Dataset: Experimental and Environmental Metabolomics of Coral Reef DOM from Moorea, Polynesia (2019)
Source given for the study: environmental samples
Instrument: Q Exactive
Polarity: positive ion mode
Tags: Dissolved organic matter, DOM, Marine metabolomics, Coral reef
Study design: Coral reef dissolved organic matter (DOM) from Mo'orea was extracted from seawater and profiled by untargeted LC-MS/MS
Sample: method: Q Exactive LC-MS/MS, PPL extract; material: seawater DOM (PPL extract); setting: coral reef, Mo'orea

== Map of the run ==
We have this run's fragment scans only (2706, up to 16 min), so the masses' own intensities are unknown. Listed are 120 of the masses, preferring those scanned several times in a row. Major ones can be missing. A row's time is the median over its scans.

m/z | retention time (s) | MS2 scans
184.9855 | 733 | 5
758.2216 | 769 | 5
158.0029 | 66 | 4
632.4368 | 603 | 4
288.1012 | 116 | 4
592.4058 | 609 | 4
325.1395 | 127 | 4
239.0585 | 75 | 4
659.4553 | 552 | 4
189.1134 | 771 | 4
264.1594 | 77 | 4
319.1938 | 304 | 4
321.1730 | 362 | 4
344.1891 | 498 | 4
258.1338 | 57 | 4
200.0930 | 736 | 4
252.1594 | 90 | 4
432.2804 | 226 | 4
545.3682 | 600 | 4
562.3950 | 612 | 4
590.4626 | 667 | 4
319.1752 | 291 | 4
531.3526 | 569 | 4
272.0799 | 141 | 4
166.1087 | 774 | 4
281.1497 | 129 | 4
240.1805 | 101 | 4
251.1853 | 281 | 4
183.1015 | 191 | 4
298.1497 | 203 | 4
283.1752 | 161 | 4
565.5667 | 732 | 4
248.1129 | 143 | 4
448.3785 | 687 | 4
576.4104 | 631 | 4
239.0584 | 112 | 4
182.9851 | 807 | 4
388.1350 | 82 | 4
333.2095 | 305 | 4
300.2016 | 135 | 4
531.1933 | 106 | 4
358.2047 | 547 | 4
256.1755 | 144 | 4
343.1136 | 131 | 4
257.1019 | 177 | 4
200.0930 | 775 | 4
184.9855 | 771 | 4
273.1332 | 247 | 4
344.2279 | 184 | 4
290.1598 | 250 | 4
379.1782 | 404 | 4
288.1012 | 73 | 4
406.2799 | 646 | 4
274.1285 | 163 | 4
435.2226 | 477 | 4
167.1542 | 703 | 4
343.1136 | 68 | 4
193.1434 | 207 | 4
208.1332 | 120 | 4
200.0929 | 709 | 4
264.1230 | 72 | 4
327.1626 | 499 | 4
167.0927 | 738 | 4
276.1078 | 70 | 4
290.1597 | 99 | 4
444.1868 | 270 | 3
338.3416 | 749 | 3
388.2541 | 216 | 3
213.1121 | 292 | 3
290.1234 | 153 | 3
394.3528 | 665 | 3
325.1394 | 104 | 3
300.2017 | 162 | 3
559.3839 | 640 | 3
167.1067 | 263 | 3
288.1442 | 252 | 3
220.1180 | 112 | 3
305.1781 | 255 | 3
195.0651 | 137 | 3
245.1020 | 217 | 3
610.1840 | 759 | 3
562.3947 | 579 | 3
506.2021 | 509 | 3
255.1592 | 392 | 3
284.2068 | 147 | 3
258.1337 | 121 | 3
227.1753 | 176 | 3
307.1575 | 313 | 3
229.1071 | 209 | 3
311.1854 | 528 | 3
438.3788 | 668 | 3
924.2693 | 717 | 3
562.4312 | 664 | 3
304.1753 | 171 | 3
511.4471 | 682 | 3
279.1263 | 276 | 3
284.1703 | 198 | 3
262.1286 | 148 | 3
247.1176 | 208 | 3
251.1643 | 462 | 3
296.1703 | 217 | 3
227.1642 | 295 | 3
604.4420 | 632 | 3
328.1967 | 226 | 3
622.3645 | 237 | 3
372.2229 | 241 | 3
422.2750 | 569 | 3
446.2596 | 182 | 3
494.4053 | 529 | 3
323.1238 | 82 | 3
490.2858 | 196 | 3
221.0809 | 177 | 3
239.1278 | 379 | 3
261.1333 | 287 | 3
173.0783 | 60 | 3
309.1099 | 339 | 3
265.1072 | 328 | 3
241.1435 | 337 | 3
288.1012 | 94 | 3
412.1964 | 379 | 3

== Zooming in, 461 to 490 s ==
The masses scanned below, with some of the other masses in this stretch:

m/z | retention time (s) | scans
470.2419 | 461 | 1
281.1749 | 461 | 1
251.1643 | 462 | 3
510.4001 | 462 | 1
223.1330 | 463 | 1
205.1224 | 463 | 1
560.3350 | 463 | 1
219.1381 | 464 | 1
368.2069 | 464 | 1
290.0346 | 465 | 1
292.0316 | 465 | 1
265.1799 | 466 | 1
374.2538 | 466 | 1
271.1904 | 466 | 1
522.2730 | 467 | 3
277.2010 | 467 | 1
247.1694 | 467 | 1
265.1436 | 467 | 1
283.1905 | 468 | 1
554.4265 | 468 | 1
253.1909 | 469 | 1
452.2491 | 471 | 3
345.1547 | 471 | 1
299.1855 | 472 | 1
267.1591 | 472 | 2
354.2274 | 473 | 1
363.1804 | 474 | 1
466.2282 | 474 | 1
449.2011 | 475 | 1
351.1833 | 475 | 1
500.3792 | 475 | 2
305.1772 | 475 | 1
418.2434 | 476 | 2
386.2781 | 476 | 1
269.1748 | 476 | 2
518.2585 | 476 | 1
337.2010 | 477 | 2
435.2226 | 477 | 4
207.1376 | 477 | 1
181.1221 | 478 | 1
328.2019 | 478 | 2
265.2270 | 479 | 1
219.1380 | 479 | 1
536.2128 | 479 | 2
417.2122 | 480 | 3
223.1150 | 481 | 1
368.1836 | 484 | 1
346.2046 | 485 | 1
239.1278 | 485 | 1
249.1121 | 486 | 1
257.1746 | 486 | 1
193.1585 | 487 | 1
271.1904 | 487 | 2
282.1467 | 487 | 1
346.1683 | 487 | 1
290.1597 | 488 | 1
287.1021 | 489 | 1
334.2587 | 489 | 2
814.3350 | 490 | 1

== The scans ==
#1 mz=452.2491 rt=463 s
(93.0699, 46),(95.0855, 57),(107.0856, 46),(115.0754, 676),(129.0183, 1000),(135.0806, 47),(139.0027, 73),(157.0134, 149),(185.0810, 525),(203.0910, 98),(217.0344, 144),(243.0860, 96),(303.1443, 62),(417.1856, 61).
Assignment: Likely formula C20H34O10 ([M+NH4]+, ion C20H38NO10+). Class: Carboxylic acids and derivatives.
Peak formulas, by exact mass: m/z 93.0699 C7H9+ | m/z 95.0855 C7H11+ | m/z 107.0856 C8H11+ | m/z 115.0754 C6H11O2+ | m/z 129.0183 C5H5O4+ | m/z 135.0806 C9H11O+ | m/z 157.0134 C6H5O5+ | m/z 185.0810 C9H13O4+ | m/z 203.0910 C9H15O5+ | m/z 217.0344 C8H9O7+ | m/z 243.0860 C11H15O6+ | m/z 303.1443 C14H23O7+

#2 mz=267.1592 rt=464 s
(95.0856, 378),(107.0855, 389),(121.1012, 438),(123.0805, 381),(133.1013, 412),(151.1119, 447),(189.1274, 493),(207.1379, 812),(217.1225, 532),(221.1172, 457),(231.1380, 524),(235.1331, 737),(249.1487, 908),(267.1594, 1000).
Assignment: Ion formula C15H23O4+; adduct and structure open.
Peak formulas, by exact mass: m/z 95.0856 C7H11+ | m/z 107.0855 C8H11+ | m/z 123.0805 C8H11O+ | m/z 133.1013 C10H13+ | m/z 151.1119 C10H15O+ | m/z 189.1274 C13H17O+ | m/z 207.1379 C13H19O2+ | m/z 217.1225 C14H17O2+ | m/z 221.1172 C13H17O3+ | m/z 231.1380 C15H19O2+ | m/z 235.1331 C14H19O3+ | m/z 249.1487 C15H21O3+ | m/z 267.1594 C15H23O4+ precursor

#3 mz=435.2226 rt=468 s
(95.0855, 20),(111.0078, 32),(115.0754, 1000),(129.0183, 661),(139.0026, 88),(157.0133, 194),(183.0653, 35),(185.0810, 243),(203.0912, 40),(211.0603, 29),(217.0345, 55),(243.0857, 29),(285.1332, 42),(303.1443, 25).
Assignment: Likely formula C20H34O10 ([M+H]+, ion C20H35O10+). Class: Carboxylic acids and derivatives.
Peak formulas, by exact mass: m/z 115.0754 C6H11O2+ | m/z 129.0183 C5H5O4+ | m/z 157.0133 C6H5O5+ | m/z 185.0810 C9H13O4+ | m/z 203.0912 C9H15O5+ | m/z 217.0345 C8H9O7+ | m/z 285.1332 C14H21O6+

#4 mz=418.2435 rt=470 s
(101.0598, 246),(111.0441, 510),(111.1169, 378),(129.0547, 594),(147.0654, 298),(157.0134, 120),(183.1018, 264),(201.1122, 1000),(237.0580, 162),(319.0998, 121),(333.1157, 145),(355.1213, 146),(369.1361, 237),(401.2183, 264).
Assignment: Ion formula C20H36NO8+; adduct and structure open.
Peak formulas, by exact mass: m/z 101.0598 C5H9O2+ | m/z 111.0441 C6H7O2+ | m/z 111.1169 C8H15+ | m/z 129.0547 C6H9O3+ | m/z 147.0654 C6H11O4+ | m/z 157.0134 C6H5O5+ | m/z 183.1018 C10H15O3+ | m/z 201.1122 C10H17O4+ | m/z 401.2183 C20H33O8+

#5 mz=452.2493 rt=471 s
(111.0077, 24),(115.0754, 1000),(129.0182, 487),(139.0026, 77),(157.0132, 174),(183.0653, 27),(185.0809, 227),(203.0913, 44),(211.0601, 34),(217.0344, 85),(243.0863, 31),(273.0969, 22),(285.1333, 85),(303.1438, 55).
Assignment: Likely formula C20H34O10 ([M+NH4]+, ion C20H38NO10+). Class: Carboxylic acids and derivatives.
Peak formulas, by exact mass: m/z 115.0754 C6H11O2+ | m/z 129.0182 C5H5O4+ | m/z 157.0132 C6H5O5+ | m/z 185.0809 C9H13O4+ | m/z 203.0913 C9H15O5+ | m/z 217.0344 C8H9O7+ | m/z 303.1438 C14H23O7+

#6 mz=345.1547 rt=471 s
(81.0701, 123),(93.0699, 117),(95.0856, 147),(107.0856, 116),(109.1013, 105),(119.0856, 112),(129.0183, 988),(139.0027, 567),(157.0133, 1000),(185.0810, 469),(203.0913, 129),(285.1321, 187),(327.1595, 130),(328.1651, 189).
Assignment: Ion formula C16H25O8+; adduct and structure open.
Peak formulas, by exact mass: m/z 81.0701 C6H9+ | m/z 93.0699 C7H9+ | m/z 95.0856 C7H11+ | m/z 107.0856 C8H11+ | m/z 109.1013 C8H13+ | m/z 119.0856 C9H11+ | m/z 129.0183 C5H5O4+ | m/z 157.0133 C6H5O5+ | m/z 185.0810 C9H13O4+ | m/z 203.0913 C9H15O5+

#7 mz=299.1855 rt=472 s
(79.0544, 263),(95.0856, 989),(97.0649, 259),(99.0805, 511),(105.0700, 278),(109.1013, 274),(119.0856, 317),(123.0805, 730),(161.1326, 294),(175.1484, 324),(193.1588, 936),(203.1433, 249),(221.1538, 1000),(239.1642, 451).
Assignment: Likely formula C16H26O5 ([M+H]+, ion C16H27O5+).
Peak formulas, by exact mass: m/z 79.0544 C6H7+ | m/z 95.0856 C7H11+ | m/z 97.0649 C6H9O+ | m/z 99.0805 C6H11O+ | m/z 105.0700 C8H9+ | m/z 109.1013 C8H13+ | m/z 119.0856 C9H11+ | m/z 123.0805 C8H11O+ | m/z 161.1326 C12H17+ | m/z 175.1484 C13H19+ | m/z 193.1588 C13H21O+ | m/z 203.1433 C14H19O+ | m/z 221.1538 C14H21O2+ | m/z 239.1642 C14H23O3+

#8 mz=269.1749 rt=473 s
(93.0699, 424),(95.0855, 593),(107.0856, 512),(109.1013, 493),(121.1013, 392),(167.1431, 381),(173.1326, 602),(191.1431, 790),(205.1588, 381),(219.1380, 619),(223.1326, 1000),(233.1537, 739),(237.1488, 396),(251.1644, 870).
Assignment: Likely formula C15H24O4 ([M+H]+, ion C15H25O4+).
Peak formulas, by exact mass: m/z 93.0699 C7H9+ | m/z 95.0855 C7H11+ | m/z 107.0856 C8H11+ | m/z 109.1013 C8H13+ | m/z 167.1431 C11H19O+ | m/z 173.1326 C13H17+ | m/z 191.1431 C13H19O+ | m/z 205.1588 C14H21O+ | m/z 219.1380 C14H19O2+ | m/z 223.1326 C13H19O3+ | m/z 233.1537 C15H21O2+ | m/z 237.1488 C14H21O3+ | m/z 251.1644 C15H23O3+

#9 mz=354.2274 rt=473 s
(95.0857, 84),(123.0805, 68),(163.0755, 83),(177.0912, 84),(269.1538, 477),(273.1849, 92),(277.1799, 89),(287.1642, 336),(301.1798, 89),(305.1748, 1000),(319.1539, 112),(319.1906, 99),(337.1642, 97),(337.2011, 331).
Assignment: Likely formula C19H28O5 ([M+NH4]+, ion C19H32NO5+).
Peak formulas, by exact mass: m/z 95.0857 C7H11+ | m/z 123.0805 C8H11O+ | m/z 163.0755 C10H11O2+ | m/z 177.0912 C11H13O2+ | m/z 269.1538 C18H21O2+ | m/z 273.1849 C18H25O2+ | m/z 277.1799 C17H25O3+ | m/z 287.1642 C18H23O3+ | m/z 301.1798 C19H25O3+ | m/z 305.1748 C18H25O4+ | m/z 319.1906 C19H27O4+ | m/z 337.2011 C19H29O5+

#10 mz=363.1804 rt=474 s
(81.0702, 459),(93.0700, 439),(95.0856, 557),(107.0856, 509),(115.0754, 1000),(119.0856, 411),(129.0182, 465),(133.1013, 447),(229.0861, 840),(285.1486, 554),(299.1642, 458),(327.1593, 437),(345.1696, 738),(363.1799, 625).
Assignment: Likely formula C20H26O6 ([M+H]+, ion C20H27O6+).
Peak formulas, by exact mass: m/z 81.0702 C6H9+ | m/z 93.0700 C7H9+ | m/z 95.0856 C7H11+ | m/z 107.0856 C8H11+ | m/z 115.0754 C6H11O2+ | m/z 119.0856 C9H11+ | m/z 129.0182 C5H5O4+ | m/z 133.1013 C10H13+ | m/z 229.0861 C14H13O3+ | m/z 285.1486 C18H21O3+ | m/z 299.1642 C19H23O3+ | m/z 327.1593 C20H23O4+ | m/z 345.1696 C20H25O5+ | m/z 363.1799 C20H27O6+ precursor

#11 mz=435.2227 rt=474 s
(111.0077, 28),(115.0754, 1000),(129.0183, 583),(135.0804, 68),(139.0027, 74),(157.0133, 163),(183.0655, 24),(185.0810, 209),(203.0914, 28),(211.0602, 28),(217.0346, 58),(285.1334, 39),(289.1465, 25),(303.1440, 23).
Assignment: Likely formula C20H34O10 ([M+H]+, ion C20H35O10+). Class: Carboxylic acids and derivatives.
Peak formulas, by exact mass: m/z 115.0754 C6H11O2+ | m/z 129.0183 C5H5O4+ | m/z 135.0804 C9H11O+ | m/z 157.0133 C6H5O5+ | m/z 185.0810 C9H13O4+ | m/z 217.0346 C8H9O7+

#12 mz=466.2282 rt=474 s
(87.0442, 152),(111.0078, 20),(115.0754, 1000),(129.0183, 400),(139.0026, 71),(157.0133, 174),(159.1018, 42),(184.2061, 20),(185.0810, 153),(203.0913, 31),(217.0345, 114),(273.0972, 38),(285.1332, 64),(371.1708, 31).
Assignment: Likely formula C20H32O11 ([M+NH4]+, ion C20H36NO11+). Class: Carboxylic acids and derivatives.
Peak formulas, by exact mass: m/z 87.0442 C4H7O2+ | m/z 115.0754 C6H11O2+ | m/z 129.0183 C5H5O4+ | m/z 157.0133 C6H5O5+ | m/z 159.1018 C8H15O3+ | m/z 185.0810 C9H13O4+ | m/z 217.0345 C8H9O7+ | m/z 285.1332 C14H21O6+

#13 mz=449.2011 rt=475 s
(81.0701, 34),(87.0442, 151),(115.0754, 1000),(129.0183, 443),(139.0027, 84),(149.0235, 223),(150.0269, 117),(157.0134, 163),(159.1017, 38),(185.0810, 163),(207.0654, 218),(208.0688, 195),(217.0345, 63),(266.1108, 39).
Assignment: Comes out with scan 12, and together they fit one molecule, C20H32O11, as [M+NH4]+ there and [M+H]+ here. That would make the ion C20H33O11+.
Peak formulas, by exact mass: m/z 87.0442 C4H7O2+ | m/z 115.0754 C6H11O2+ | m/z 129.0183 C5H5O4+ | m/z 149.0235 C8H5O3+ | m/z 157.0134 C6H5O5+ | m/z 185.0810 C9H13O4+ | m/z 207.0654 C11H11O4+ | m/z 217.0345 C8H9O7+

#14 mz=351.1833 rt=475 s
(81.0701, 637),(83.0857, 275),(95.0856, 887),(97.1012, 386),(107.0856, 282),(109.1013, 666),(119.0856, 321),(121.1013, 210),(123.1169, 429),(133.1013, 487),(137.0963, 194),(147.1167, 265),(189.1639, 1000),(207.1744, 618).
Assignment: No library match. Candidate ion formulas, none certain: C19H28ClN2O2+ 0.51. The first would be C19H27ClN2O2 as [M+H]+. Under C19H28ClN2O2+: fragments: 207.1744 C14H23O+, 189.1639 C14H21+, 147.1167 C11H15+, 137.0963 C9H13O+, 133.1013 C10H13+, 123.1169 C9H15+, 119.0856 C9H11+, 109.1013 C8H13+, 107.0856 C8H11+, 97.1012 C7H13+, 95.0856 C7H11+, 83.0857 C6H11+, 81.0701 C6H9+.

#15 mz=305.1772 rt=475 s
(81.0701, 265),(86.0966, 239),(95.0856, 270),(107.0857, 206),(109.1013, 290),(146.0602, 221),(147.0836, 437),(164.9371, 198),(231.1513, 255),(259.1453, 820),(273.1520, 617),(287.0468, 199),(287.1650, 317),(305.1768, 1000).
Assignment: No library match. No formula scored well. Mass differences fit CH4O to 273.1520. Low-mass fragments fit 109.1013 C8H13+, 107.0857 C8H11+, 95.0856 C7H11+, 86.0966 C5H12N+, 81.0701 C6H9+. Often a marker: 86.0966 (leucine or isoleucine immonium); isomers are possible.

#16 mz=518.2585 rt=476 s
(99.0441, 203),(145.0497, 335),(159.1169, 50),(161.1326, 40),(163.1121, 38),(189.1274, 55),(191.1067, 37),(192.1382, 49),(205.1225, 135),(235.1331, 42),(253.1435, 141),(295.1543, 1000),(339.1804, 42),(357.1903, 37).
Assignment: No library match. Candidate ion formulas, none certain: C24H40NO11+ 0.32. Low-mass fragments fit 145.0497 C6H9O4+, 99.0441 C5H7O2+.

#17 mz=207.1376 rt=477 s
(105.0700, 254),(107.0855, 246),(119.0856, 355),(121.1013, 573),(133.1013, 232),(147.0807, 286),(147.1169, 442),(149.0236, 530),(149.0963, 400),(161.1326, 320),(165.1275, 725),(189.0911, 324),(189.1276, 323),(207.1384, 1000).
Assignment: Ion formula C13H19O2+; adduct and structure open.
Possible structures for C13H18O2 [M+H]+ (probability): 4-Oxo-b-ionone, CC(=O)C=CC1=C(C)C(=O)CCC1(C)C, p=0.11 | 3,5,5-trimethyl-4-[(E)-3-oxobut-1-enyl]cyclohex-2-en-1-one, CC(=O)C=CC1C(C)=CC(=O)CC1(C)C, p=0.06 | other, p=0.83
Peak formulas, by exact mass: m/z 105.0700 C8H9+ | m/z 107.0855 C8H11+ | m/z 119.0856 C9H11+ | m/z 133.1013 C10H13+ | m/z 147.0807 C10H11O+ | m/z 147.1169 C11H15+ | m/z 149.0963 C10H13O+ | m/z 161.1326 C12H17+ | m/z 165.1275 C11H17O+ | m/z 189.1276 C13H17O+ | m/z 207.1384 C13H19O2+ precursor

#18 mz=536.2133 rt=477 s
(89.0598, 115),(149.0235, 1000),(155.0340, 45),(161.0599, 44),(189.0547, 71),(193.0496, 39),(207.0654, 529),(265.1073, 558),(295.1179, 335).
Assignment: Likely formula C26H30O11 ([M+NH4]+, ion C26H34NO11+).
Peak formulas, by exact mass: m/z 89.0598 C4H9O2+ | m/z 149.0235 C8H5O3+ | m/z 155.0340 C7H7O4+ | m/z 161.0599 C10H9O2+ | m/z 189.0547 C11H9O3+ | m/z 207.0654 C11H11O4+ | m/z 265.1073 C14H17O5+ | m/z 295.1179 C15H19O6+

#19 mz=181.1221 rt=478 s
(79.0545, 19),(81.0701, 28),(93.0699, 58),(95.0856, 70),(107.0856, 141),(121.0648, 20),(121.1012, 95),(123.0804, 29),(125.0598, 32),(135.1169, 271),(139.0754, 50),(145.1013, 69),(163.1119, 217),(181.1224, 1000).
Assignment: [M+H]+, C11H16O2, CC1(C)CCCC2(C)OC(=O)C=C12, Dihydroactinidiolide [level 2]. Belongs to Organoheterocyclic compounds / Benzofurans.
Peak formulas, by exact mass: m/z 79.0545 C6H7+ | m/z 81.0701 C6H9+ | m/z 93.0699 C7H9+ | m/z 95.0856 C7H11+ | m/z 107.0856 C8H11+ | m/z 121.0648 C8H9O+ | m/z 123.0804 C8H11O+ | m/z 125.0598 C7H9O2+ | m/z 135.1169 C10H15+ | m/z 139.0754 C8H11O2+ | m/z 145.1013 C11H13+ | m/z 163.1119 C11H15O+ | m/z 181.1224 C11H17O2+ precursor

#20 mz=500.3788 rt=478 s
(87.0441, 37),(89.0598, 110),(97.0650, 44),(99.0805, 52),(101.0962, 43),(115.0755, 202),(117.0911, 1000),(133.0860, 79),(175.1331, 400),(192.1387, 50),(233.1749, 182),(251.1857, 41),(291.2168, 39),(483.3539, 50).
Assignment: Likely PPG (8), CC(O)COC(C)COC(C)COC(C)COC(C)COC(C)COC(C)COC(C)CO (C24H50O9, [M+NH4]+). Class: Organooxygen compounds.
Possible structures for C24H50O9 [M+NH4]+ (probability): PPG (8), CC(O)COC(C)COC(C)COC(C)COC(C)COC(C)COC(C)COC(C)CO, p=0.74 | OCCCOCCCOCCCOCCCOCCCOCCCOCCCOCCCO, p=0.05 | CC(O)COC(C)COC(C)COC(C)COCC(C)OCC(C)OCC(C)OCC(C)O, p=0.04 | other, p=0.17
Peak formulas, by exact mass: m/z 89.0598 C4H9O2+ from *COC(C)CO | m/z 97.0650 C6H9O+ | m/z 99.0805 C6H11O+ | m/z 101.0962 C6H13O+ | m/z 115.0755 C6H11O2+ | m/z 117.0911 C6H13O2+ | m/z 133.0860 C6H13O3+ | m/z 175.1331 C9H19O3+ | m/z 192.1387 C12H18NO+ | m/z 233.1749 C12H25O4+ | m/z 251.1857 C12H27O5+ | m/z 483.3539 C24H51O9+

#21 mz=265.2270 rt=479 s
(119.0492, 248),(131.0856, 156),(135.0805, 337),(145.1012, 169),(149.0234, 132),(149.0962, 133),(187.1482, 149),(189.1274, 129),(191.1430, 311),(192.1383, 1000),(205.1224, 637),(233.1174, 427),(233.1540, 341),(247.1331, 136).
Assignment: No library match. No formula scored well. Low-mass fragments fit 149.0962 C10H13O+, 135.0805 C9H11O+.

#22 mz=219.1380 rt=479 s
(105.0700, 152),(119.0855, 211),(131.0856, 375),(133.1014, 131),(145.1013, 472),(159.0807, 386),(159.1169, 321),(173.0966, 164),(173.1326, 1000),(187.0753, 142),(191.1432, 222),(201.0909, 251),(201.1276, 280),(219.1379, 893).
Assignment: Ion formula C14H19O2+; adduct and structure open.
Peak formulas, by exact mass: m/z 105.0700 C8H9+ | m/z 119.0855 C9H11+ | m/z 131.0856 C10H11+ | m/z 133.1014 C10H13+ | m/z 145.1013 C11H13+ | m/z 159.0807 C11H11O+ | m/z 159.1169 C12H15+ | m/z 173.0966 C12H13O+ | m/z 173.1326 C13H17+ | m/z 191.1432 C13H19O+ | m/z 201.1276 C14H17O+ | m/z 219.1379 C14H19O2+ precursor

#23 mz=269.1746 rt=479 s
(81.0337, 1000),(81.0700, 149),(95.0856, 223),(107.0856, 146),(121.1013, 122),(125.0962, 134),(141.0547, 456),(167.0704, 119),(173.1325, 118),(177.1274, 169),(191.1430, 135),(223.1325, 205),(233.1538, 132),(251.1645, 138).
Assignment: Ion formula C15H25O4+; adduct and structure open.
Peak formulas, by exact mass: m/z 81.0337 C5H5O+ | m/z 81.0700 C6H9+ | m/z 95.0856 C7H11+ | m/z 107.0856 C8H11+ | m/z 125.0962 C8H13O+ | m/z 141.0547 C7H9O3+ | m/z 167.0704 C9H11O3+ | m/z 173.1325 C13H17+ | m/z 177.1274 C12H17O+ | m/z 191.1430 C13H19O+ | m/z 223.1325 C13H19O3+ | m/z 233.1538 C15H21O2+ | m/z 251.1645 C15H23O3+

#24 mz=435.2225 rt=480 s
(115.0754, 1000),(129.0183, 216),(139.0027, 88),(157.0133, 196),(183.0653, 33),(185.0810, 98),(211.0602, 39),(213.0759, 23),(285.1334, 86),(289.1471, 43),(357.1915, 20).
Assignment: Likely formula C20H34O10 ([M+H]+, ion C20H35O10+). Class: Carboxylic acids and derivatives.
Peak formulas, by exact mass: m/z 115.0754 C6H11O2+ | m/z 129.0183 C5H5O4+ | m/z 157.0133 C6H5O5+ | m/z 185.0810 C9H13O4+ | m/z 285.1334 C14H21O6+

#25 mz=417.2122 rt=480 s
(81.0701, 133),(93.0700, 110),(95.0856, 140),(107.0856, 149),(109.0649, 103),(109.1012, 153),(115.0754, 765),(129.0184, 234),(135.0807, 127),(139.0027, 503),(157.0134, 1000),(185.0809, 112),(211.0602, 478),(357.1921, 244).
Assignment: Appears at about the same time as scan 3, and the two masses fit one molecule, C20H34O10, as [M+H]+ there and [M+H-H2O]+ here. The ion is then C20H33O9+.
Peak formulas, by exact mass: m/z 81.0701 C6H9+ | m/z 93.0700 C7H9+ | m/z 95.0856 C7H11+ | m/z 107.0856 C8H11+ | m/z 109.0649 C7H9O+ | m/z 109.1012 C8H13+ | m/z 115.0754 C6H11O2+ | m/z 129.0184 C5H5O4+ | m/z 135.0807 C9H11O+ | m/z 157.0134 C6H5O5+ | m/z 185.0809 C9H13O4+ | m/z 211.0602 C10H11O5+

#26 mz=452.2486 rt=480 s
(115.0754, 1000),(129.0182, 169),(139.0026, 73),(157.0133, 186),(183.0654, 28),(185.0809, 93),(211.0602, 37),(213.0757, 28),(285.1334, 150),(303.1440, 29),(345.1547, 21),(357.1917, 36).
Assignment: Likely formula C20H34O10 ([M+NH4]+, ion C20H38NO10+). Class: Carboxylic acids and derivatives.
Peak formulas, by exact mass: m/z 115.0754 C6H11O2+ | m/z 129.0182 C5H5O4+ | m/z 157.0133 C6H5O5+ | m/z 185.0809 C9H13O4+

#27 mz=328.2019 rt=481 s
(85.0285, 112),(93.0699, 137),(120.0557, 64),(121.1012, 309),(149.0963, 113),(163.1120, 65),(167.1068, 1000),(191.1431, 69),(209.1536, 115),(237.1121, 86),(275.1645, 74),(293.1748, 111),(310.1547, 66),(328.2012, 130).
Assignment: Best ion formula, uncertain: C19H26N3O2+. Another ion of the same compound would help confirm this.
Peak formulas, by exact mass: m/z 85.0285 C4H5O2+ | m/z 93.0699 C7H9+ | m/z 120.0557 C6H6N3+ | m/z 149.0963 C10H13O+ | m/z 163.1120 C11H15O+ | m/z 167.1068 C10H15O2+ | m/z 191.1431 C13H19O+ | m/z 209.1536 C13H21O2+ | m/z 328.2012 C19H26N3O2+ precursor

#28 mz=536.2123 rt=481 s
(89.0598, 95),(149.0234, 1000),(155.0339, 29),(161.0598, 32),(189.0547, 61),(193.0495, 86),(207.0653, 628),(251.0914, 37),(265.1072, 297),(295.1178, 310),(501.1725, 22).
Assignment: Likely formula C26H30O11 ([M+NH4]+, ion C26H34NO11+).
Peak formulas, by exact mass: m/z 89.0598 C4H9O2+ | m/z 149.0234 C8H5O3+ | m/z 189.0547 C11H9O3+ | m/z 193.0495 C10H9O4+ | m/z 207.0653 C11H11O4+ | m/z 265.1072 C14H17O5+ | m/z 295.1178 C15H19O6+

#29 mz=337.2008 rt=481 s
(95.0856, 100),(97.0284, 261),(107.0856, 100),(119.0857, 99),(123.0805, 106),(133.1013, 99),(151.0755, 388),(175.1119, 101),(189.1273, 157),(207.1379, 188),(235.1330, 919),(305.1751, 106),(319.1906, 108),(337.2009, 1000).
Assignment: Appears at about the same time as scan 9, and together they fit one molecule, C19H28O5, as [M+NH4]+ there and [M+H]+ here. That would make the ion C19H29O5+.
Peak formulas, by exact mass: m/z 95.0856 C7H11+ | m/z 97.0284 C5H5O2+ | m/z 107.0856 C8H11+ | m/z 119.0857 C9H11+ | m/z 123.0805 C8H11O+ | m/z 133.1013 C10H13+ | m/z 151.0755 C9H11O2+ | m/z 175.1119 C12H15O+ | m/z 189.1273 C13H17O+ | m/z 207.1379 C13H19O2+ | m/z 235.1330 C14H19O3+ | m/z 305.1751 C18H25O4+ | m/z 319.1906 C19H27O4+ | m/z 337.2009 C19H29O5+ precursor

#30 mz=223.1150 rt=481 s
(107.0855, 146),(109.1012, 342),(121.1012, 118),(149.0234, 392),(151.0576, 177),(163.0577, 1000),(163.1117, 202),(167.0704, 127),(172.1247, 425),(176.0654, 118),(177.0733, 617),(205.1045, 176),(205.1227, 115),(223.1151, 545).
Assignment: Likely formula C13H18OS ([M+H]+, ion C13H19OS+). A better scan would help confirm this.
Peak formulas, by exact mass: m/z 107.0855 C8H11+ | m/z 109.1012 C8H13+ | m/z 151.0576 C9H11S+ | m/z 163.0577 C10H11S+ | m/z 163.1117 C11H15O+ | m/z 172.1247 C13H16+• | m/z 176.0654 C11H12S+• | m/z 177.0733 C11H13S+ | m/z 205.1045 C13H17S+ | m/z 223.1151 C13H19OS+ precursor

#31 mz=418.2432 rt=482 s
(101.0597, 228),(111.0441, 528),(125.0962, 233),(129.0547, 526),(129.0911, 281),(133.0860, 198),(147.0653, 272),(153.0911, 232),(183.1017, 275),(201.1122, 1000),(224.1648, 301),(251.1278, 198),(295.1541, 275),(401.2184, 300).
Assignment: Ion formula C20H36NO8+; adduct and structure open.
Peak formulas, by exact mass: m/z 101.0597 C5H9O2+ | m/z 111.0441 C6H7O2+ | m/z 125.0962 C8H13O+ | m/z 129.0547 C6H9O3+ | m/z 129.0911 C7H13O2+ | m/z 133.0860 C6H13O3+ | m/z 147.0653 C6H11O4+ | m/z 153.0911 C9H13O2+ | m/z 183.1017 C10H15O3+ | m/z 201.1122 C10H17O4+ | m/z 224.1648 C13H22NO2+ | m/z 401.2184 C20H33O8+

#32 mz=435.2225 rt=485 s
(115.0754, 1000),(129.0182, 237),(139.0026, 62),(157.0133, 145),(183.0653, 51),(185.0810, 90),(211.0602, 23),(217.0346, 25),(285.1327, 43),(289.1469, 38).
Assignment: Likely formula C20H34O10 ([M+H]+, ion C20H35O10+). Class: Carboxylic acids and derivatives.
Peak formulas, by exact mass: m/z 115.0754 C6H11O2+ | m/z 129.0182 C5H5O4+ | m/z 157.0133 C6H5O5+ | m/z 183.0653 C9H11O4+ | m/z 185.0810 C9H13O4+ | m/z 285.1327 C14H21O6+

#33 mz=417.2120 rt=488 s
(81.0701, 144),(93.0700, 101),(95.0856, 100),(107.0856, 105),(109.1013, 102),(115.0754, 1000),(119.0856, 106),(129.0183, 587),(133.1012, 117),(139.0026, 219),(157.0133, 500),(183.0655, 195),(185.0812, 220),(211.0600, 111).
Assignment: This mass peaks at the same time as that of scan 3, and the two masses fit one molecule, C20H34O10, as [M+H]+ there and [M+H-H2O]+ here. That would make the ion C20H33O9+.
Peak formulas, by exact mass: m/z 81.0701 C6H9+ | m/z 93.0700 C7H9+ | m/z 95.0856 C7H11+ | m/z 107.0856 C8H11+ | m/z 109.1013 C8H13+ | m/z 115.0754 C6H11O2+ | m/z 119.0856 C9H11+ | m/z 129.0183 C5H5O4+ | m/z 133.1012 C10H13+ | m/z 157.0133 C6H5O5+ | m/z 183.0655 C9H11O4+ | m/z 185.0812 C9H13O4+ | m/z 211.0600 C10H11O5+

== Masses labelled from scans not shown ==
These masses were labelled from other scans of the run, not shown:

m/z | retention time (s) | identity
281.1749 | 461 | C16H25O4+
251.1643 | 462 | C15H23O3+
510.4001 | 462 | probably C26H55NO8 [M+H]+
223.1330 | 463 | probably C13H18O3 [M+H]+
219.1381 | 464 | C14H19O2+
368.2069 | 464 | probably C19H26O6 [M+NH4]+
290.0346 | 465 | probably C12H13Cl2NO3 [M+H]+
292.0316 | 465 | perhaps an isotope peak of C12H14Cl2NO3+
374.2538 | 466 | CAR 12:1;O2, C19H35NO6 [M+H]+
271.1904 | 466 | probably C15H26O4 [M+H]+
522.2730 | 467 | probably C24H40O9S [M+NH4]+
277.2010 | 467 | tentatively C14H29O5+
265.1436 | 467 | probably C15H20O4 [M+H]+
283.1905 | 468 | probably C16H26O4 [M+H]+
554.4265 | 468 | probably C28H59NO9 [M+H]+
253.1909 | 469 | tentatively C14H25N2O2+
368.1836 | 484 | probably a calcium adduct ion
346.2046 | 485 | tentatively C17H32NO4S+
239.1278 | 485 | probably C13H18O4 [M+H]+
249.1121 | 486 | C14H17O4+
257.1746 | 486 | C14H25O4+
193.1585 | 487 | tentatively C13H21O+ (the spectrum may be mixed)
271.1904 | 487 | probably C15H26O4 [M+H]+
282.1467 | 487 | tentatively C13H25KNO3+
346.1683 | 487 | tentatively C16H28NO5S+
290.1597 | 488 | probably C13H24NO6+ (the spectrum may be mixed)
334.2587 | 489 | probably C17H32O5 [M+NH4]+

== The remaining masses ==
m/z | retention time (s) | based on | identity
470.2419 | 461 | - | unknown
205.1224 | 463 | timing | probably [M+H-H2O]+ of the molecule that gives 223.1330 (C13H18O3)
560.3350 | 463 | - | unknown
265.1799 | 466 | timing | probably [M+H-H2O]+ of the molecule that gives 283.1905 (C16H26O4)
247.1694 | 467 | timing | probably [M+H-2H2O]+ of the molecule that gives 283.1905 (C16H26O4)
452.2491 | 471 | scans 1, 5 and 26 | probably C20H34O10 [M+NH4]+
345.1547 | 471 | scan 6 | C16H25O8+
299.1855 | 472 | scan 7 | probably C16H26O5 [M+H]+
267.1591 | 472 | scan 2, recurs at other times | C15H23O4+ (perhaps background, or a peak's tail)
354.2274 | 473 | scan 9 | probably C19H28O5 [M+NH4]+
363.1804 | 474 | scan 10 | probably C20H26O6 [M+H]+
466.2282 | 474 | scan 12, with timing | probably [M+NH4]+ of the molecule that gives 449.2011 (C20H32O11)
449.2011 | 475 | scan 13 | probably C20H32O11 [M+H]+
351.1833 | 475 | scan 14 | unknown
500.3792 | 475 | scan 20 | likely PPG (8), C24H50O9 [M+NH4]+, usually a lab contaminant
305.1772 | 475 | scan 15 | unknown
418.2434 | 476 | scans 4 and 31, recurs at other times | C20H36NO8+ (perhaps background, or a peak's tail)
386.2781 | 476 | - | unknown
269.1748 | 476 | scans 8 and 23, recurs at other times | probably C15H24O4 [M+H]+ (perhaps background, or a peak's tail)
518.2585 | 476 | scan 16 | unknown
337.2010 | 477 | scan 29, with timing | probably [M+H]+ of the molecule that gives 354.2274 (C19H28O5)
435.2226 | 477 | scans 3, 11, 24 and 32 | probably C20H34O10 [M+H]+
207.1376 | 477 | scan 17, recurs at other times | C13H19O2+ (perhaps background, or a peak's tail)
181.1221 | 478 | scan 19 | putatively Dihydroactinidiolide, C11H16O2 [M+H]+
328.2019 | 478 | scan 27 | tentatively C19H26N3O2+
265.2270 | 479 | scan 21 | unknown
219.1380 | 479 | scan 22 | C14H19O2+
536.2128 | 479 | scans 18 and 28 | probably C26H30O11 [M+NH4]+
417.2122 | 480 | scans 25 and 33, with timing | probably [M+H-H2O]+ of the molecule that gives 435.2226 (C20H34O10)
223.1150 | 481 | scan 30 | probably C13H18OS [M+H]+
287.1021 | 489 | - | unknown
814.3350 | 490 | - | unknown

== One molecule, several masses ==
- At 463 s, 2 masses probably come from one molecule, C13H18O3: 223.1330 [M+H]+ and 205.1224 [M+H-H2O]+.
- At 468 s, 3 masses probably come from one molecule, C16H26O4: 283.1905 [M+H]+, 265.1799 [M+H-H2O]+ and 247.1694 [M+H-2H2O]+.
- At 473 s, 2 masses probably come from one molecule, C19H28O5: 354.2274 [M+NH4]+ and 337.2010 [M+H]+.
- At 475 s, 2 masses probably come from one molecule, C20H32O11: 449.2011 [M+H]+ and 466.2282 [M+NH4]+.
- At 477 s, 2 masses probably come from one molecule, C20H34O10: 435.2226 [M+H]+ and 417.2122 [M+H-H2O]+.